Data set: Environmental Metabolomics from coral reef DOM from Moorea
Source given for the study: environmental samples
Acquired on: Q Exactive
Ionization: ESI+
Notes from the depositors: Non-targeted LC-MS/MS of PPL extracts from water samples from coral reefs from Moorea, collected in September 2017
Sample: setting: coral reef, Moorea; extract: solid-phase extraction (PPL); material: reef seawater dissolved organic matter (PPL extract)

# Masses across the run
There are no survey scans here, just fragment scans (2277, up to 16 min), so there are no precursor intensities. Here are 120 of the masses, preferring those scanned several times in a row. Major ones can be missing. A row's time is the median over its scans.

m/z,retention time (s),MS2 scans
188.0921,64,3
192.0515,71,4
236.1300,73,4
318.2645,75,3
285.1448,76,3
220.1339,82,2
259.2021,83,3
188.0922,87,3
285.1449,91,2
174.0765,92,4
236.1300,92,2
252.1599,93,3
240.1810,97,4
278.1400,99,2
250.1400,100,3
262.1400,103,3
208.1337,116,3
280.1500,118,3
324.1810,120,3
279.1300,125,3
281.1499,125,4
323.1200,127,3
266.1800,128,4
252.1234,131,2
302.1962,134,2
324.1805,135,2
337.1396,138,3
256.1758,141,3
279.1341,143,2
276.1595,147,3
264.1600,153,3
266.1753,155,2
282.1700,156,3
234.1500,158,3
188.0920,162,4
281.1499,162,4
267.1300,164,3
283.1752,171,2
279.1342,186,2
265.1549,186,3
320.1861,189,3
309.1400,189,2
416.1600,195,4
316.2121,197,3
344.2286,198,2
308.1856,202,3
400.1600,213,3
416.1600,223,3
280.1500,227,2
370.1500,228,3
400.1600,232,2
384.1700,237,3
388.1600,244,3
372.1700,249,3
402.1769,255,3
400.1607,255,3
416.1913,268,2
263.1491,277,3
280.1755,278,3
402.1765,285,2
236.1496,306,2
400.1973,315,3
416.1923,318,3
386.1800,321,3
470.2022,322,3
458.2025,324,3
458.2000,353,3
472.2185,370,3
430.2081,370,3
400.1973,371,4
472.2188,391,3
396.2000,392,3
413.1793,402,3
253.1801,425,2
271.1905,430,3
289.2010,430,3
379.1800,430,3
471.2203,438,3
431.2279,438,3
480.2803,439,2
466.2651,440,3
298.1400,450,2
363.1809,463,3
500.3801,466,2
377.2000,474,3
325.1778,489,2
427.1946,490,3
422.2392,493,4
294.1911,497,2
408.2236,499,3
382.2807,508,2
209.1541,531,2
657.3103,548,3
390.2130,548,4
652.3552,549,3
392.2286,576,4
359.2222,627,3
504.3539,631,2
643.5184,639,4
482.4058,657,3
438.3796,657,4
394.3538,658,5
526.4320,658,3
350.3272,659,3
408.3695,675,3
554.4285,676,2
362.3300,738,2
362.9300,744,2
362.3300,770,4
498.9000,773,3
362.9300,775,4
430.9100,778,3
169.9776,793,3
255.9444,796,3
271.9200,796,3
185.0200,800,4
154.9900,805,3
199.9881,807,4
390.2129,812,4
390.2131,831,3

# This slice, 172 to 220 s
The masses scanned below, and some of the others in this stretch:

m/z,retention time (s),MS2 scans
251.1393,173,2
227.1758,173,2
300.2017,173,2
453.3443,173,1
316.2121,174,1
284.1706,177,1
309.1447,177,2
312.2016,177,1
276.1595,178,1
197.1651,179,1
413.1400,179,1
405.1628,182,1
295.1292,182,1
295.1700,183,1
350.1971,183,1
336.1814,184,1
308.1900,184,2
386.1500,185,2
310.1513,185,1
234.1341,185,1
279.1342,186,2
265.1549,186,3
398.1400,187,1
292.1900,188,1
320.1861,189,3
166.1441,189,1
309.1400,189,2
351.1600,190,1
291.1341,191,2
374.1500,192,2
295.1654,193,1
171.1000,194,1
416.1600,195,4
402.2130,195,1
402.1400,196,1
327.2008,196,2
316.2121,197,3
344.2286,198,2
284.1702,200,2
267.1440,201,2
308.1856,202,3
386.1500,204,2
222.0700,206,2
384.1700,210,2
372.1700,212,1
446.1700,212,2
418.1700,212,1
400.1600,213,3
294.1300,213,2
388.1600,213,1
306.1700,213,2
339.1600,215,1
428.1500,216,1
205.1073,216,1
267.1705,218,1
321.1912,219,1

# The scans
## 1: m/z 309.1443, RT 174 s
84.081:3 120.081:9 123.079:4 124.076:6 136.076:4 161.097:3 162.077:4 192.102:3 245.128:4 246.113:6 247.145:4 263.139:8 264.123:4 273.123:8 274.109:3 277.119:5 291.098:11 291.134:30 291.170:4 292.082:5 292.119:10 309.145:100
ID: Losses from the precursor: H2O to 291.134, CH4O to 277.119, 2 H2O to 273.123, CH2O2 to 263.139. Fragments: 292.119 C15H18NO5+, 291.134 C15H19N2O4+, 273.123 C15H17N2O3+, 120.081 C8H10N+. Likely formula C15H20N2O5 ([M+H]+, ion C15H21N2O5+). Estimated probability 0.82.

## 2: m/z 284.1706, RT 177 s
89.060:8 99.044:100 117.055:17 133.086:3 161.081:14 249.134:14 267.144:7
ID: Peaks explained: 267.144 C11H23O7+, 249.134 C11H21O6+, 117.055 C5H9O3+, 99.044 C5H7O2+, 89.060 C4H9O2+. The ion is C11H26NO7+. Estimated probability 1.00.

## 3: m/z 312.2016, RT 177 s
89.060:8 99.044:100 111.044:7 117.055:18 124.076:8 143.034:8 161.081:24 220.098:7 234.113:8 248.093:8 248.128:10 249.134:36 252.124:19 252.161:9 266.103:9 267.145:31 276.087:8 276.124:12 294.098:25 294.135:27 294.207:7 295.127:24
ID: Losses from the precursor: C2H7N to 267.145. Likely formula C13H26O7 ([M+NH4]+, ion C13H30NO7+). Estimated probability 0.81. Class: Carboxylic acids and derivatives. A better scan would help confirm this.
Structure candidates for C13H26O7 [M+NH4]+, most likely first:
CCOC(=O)CCOCCOCCOCCOCCO, p=0.28
CCOCCOCCOCCOCCOCCC(=O)O, p=0.20
not listed, p=0.52

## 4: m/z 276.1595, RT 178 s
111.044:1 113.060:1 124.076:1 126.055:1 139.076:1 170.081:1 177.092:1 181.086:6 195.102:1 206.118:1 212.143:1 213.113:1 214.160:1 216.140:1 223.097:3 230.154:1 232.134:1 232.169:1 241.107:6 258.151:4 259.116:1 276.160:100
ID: Losses from the precursor: CO2 to 232.169, CH2O2 to 230.154, CH2O2 + H2O to 212.143. Assigned ions: 230.154 C15H20NO+, 214.160 C15H20N+, 212.143 C15H18N+, 195.102 C11H15O3+, 181.086 C10H13O3+, 111.044 C6H7O2+. Best ion formula, uncertain: C16H22NO3+. Estimated probability 0.79.
Structure candidates for C16H21NO3 [M+H]+, most likely first:
Annotine, CC12CC34C5CCCN3CC=CC4(O)C1CC5OC2=O, p=0.20
O=C1CC2=C(CCCN3CCC4=CCC(O)CC423)CO1, p=0.03
not listed, p=0.77

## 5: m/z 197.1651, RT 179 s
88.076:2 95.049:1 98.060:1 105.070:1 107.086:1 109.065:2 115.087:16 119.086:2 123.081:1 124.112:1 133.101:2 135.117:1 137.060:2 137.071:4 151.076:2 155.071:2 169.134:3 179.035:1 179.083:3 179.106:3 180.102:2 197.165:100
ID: Losses from the precursor: C2H4 to 169.134. Assigned product ions: 169.134 C9H17N2O+, 115.087 C5H11N2O+, 88.076 C4H10NO+. Best ion formula, uncertain: C11H21N2O+. Estimated probability 0.79.

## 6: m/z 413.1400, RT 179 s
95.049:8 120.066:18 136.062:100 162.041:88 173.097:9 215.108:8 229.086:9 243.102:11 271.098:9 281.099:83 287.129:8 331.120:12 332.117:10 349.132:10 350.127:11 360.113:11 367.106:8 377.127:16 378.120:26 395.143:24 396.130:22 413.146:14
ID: By mass alone: 162.041 C6H4N5O+, 136.062 C5H6N5+, 120.066 C4H10NO3+, 95.049 C6H7O+. Commonly read as 136.062 (protonated adenine), though other structures fit.

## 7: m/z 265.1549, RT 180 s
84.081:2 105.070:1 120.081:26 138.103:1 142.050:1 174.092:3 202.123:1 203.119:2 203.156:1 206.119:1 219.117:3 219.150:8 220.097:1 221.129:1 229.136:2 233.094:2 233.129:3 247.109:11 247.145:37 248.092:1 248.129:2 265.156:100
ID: Assigned ions: 247.145 C14H19N2O2+, 219.150 C13H19N2O+, 120.081 C8H10N+. The ion is C14H21N2O3+. Estimated probability 1.00. Class: Carboxylic acids and derivatives.

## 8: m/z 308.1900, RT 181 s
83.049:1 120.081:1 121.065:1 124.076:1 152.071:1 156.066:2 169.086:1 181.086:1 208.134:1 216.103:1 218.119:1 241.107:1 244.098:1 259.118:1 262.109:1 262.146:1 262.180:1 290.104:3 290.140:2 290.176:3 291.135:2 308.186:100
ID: By mass alone: 120.081 C8H10N+, 83.049 C5H7O+. Commonly read as 120.081 (phenylalanine immonium), though other structures fit.

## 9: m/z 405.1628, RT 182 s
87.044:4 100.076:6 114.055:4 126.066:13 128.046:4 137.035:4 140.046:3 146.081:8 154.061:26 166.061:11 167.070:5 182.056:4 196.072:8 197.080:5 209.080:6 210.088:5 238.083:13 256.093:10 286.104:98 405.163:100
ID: By mass alone: 154.061 C6H8N3O2+, 146.081 C6H12NO3+, 126.066 C5H8N3O+, 100.076 C5H10NO+. Formula candidates: C15H25N4O9+ 0.28.

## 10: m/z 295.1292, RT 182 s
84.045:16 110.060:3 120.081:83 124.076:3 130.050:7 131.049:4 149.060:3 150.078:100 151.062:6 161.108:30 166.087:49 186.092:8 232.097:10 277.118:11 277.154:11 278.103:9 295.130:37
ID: Losses from the precursor: H2O to 277.118, C5H7NO3 to 166.087. Peaks explained: 166.087 C9H12NO2+, 161.108 C10H13N2+, 120.081 C8H10N+, 84.045 C4H6NO+. [M+H]+ of C14H18N2O5, probably Glutamylphenylalanine, NC(CCC(=O)NC(Cc1ccccc1)C(=O)O)C(=O)O. Estimated probability 0.76. Class: Carboxylic acids and derivatives.
Structure candidates for C14H18N2O5 [M+H]+, most likely first:
Glutamylphenylalanine, NC(CCC(=O)NC(Cc1ccccc1)C(=O)O)C(=O)O, p=0.76
not listed, p=0.24

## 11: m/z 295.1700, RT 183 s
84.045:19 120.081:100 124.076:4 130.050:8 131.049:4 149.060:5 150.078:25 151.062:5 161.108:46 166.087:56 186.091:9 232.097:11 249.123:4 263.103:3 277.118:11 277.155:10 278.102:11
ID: By mass alone: 161.108 C10H13N2+, 150.078 C6H8N5+, 120.081 C8H10N+, 84.045 C4H6NO+. Commonly read as 120.081 (phenylalanine immonium), 84.045 (glutamate or glutamine fragment), though other structures fit.

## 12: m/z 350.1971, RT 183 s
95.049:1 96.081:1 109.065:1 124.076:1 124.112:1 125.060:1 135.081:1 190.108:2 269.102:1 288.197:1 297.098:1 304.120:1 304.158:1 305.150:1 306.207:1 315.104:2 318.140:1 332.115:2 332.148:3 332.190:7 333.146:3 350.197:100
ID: Losses from the precursor: CO2 to 306.207. Best ion formula, uncertain: C19H28NO5+.

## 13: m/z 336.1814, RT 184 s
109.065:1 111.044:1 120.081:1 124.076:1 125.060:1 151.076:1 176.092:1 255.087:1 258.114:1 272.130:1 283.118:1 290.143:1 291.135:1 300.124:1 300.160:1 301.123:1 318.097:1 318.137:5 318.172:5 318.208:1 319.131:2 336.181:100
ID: Losses from the precursor: H2O to 318.172, 2 H2O to 300.160. The ion is C18H26NO5+. A better scan would help confirm this. Estimated probability 0.94.

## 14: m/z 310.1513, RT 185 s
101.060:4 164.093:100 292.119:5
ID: The ion is C13H20N5O4+. Estimated probability 0.99.

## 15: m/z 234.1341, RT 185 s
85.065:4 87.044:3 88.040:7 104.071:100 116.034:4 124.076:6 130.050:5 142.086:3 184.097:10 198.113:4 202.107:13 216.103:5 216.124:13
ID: Losses from the precursor: H2O to 216.124, CH4O to 202.107. Fragment formulas: 216.124 C10H18NO4+, 202.107 C9H16NO4+, 184.097 C9H14NO3+, 124.076 C7H10NO+, 104.071 C4H10NO2+, 88.040 C3H6NO2+. [M+H]+ of C10H19NO5; best candidate, uncertain: Methyl pantothenate, COC(=O)CCNC(=O)C(O)C(C)(C)CO. Estimated probability 0.62. Class: Carboxylic acids and derivatives.
Structure candidates for C10H19NO5 [M+H]+, most likely first:
Methyl pantothenate, COC(=O)CCNC(=O)C(O)C(C)(C)CO, p=0.62
not listed, p=0.38

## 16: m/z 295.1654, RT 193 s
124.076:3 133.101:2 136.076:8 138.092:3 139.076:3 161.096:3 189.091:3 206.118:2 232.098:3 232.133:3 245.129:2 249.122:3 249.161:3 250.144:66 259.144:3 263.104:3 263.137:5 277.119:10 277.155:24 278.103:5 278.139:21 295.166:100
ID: Fragment formulas: 277.155 C15H21N2O3+, 250.144 C14H20NO3+. The ion is C15H23N2O4+. Estimated probability 0.99.

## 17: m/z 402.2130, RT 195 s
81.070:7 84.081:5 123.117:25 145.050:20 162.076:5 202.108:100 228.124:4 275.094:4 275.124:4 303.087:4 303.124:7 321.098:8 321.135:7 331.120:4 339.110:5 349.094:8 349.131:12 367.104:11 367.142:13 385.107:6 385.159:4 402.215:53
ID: By mass alone: 145.050 C6H9O4+, 123.117 C9H15+, 81.070 C6H9+. Formula candidates: C19H32NO8+ 0.43.

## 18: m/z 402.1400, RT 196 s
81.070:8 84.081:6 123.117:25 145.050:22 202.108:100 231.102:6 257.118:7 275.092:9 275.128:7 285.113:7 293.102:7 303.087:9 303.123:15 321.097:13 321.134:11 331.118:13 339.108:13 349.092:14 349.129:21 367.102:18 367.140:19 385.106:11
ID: Assigned ions: 367.102 C17H19O9+, 349.092 C17H17O8+, 321.097 C16H17O7+, 202.108 C9H16NO4+, 145.050 C6H9O4+, 123.117 C9H15+. The ion is C17H24NO10+. Estimated probability 0.99.

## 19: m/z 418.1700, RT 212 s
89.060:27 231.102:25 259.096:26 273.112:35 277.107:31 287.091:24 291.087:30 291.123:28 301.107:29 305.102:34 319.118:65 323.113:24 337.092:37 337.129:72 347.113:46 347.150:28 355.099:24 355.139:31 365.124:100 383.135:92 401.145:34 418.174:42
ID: Likely formula C18H24O10 ([M+NH4]+, ion C18H28NO10+). Estimated probability 0.96.

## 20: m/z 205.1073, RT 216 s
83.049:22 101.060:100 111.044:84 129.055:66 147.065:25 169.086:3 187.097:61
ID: Fragments: 187.097 C9H15O4+, 129.055 C6H9O3+, 111.044 C6H7O2+, 101.060 C5H9O2+. The ion is C9H17O5+. Estimated probability 1.00.

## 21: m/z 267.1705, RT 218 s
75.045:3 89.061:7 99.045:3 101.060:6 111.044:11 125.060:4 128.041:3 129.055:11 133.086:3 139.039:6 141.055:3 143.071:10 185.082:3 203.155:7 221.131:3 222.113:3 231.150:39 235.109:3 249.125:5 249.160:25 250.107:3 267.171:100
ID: Assigned product ions: 249.160 C14H21N2O2+, 231.150 C14H19N2O+, 203.155 C13H19N2+, 143.071 C7H11O3+, 129.055 C6H9O3+, 111.044 C6H7O2+. The ion is C14H23N2O3+. Estimated probability 0.97.

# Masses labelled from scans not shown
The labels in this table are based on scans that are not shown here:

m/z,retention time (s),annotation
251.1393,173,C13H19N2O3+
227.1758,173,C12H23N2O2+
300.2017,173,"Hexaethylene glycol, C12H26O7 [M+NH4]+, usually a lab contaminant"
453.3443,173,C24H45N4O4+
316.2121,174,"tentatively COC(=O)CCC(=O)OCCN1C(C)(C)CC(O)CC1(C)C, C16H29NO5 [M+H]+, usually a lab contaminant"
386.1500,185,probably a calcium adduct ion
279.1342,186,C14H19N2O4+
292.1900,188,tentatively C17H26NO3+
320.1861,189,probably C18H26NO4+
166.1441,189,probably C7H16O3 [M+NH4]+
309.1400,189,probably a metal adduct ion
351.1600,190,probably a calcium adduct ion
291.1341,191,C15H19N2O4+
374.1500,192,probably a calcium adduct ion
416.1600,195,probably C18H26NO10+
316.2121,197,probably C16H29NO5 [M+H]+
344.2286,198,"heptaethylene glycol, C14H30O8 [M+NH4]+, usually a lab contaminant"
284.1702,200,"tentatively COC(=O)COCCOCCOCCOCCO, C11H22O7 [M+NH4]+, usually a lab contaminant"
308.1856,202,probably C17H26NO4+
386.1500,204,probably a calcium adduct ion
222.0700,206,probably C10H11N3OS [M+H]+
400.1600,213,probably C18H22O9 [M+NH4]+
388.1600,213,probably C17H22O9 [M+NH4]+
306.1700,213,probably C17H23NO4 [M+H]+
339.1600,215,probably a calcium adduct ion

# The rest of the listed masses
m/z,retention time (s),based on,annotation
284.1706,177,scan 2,C11H26NO7+
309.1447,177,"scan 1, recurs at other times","probably C15H20N2O5 [M+H]+ (perhaps background, or a peak's tail)"
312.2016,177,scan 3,probably C13H26O7 [M+NH4]+
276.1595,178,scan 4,tentatively C16H22NO3+
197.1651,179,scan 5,tentatively C11H21N2O+
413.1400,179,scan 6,not assigned
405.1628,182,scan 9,not assigned
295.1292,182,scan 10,"likely Glutamylphenylalanine, C14H18N2O5 [M+H]+"
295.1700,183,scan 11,not assigned
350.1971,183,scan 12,tentatively C19H28NO5+
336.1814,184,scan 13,probably C18H26NO5+
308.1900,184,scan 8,not assigned
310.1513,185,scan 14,C13H20N5O4+
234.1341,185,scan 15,"tentatively Methyl pantothenate, C10H19NO5 [M+H]+"
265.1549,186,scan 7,C14H21N2O3+
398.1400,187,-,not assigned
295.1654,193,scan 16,C15H23N2O4+
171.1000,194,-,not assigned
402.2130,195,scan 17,not assigned
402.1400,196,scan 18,C17H24NO10+
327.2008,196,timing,"probably [M+H]+ of the molecule that gives 344.2286 (heptaethylene glycol), usually a lab contaminant"
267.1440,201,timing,"probably [M+H]+ of the molecule that gives 284.1702 (tentatively COC(=O)COCCOCCOCCOCCO), usually a lab contaminant"
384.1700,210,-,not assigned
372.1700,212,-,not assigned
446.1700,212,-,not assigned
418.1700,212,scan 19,probably C18H24O10 [M+NH4]+
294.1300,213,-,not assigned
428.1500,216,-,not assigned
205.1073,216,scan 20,C9H17O5+
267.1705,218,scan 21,C14H23N2O3+
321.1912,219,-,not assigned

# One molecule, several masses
- At 198 s, 2 masses probably come from one molecule, heptaethylene glycol (C14H30O8), usually a lab contaminant: 344.2286 [M+NH4]+ and 327.2008 [M+H]+.
- At 200 s, 2 masses probably come from one molecule, tentatively COC(=O)COCCOCCOCCOCCO (C11H22O7), usually a lab contaminant: 284.1702 [M+NH4]+ and 267.1440 [M+H]+.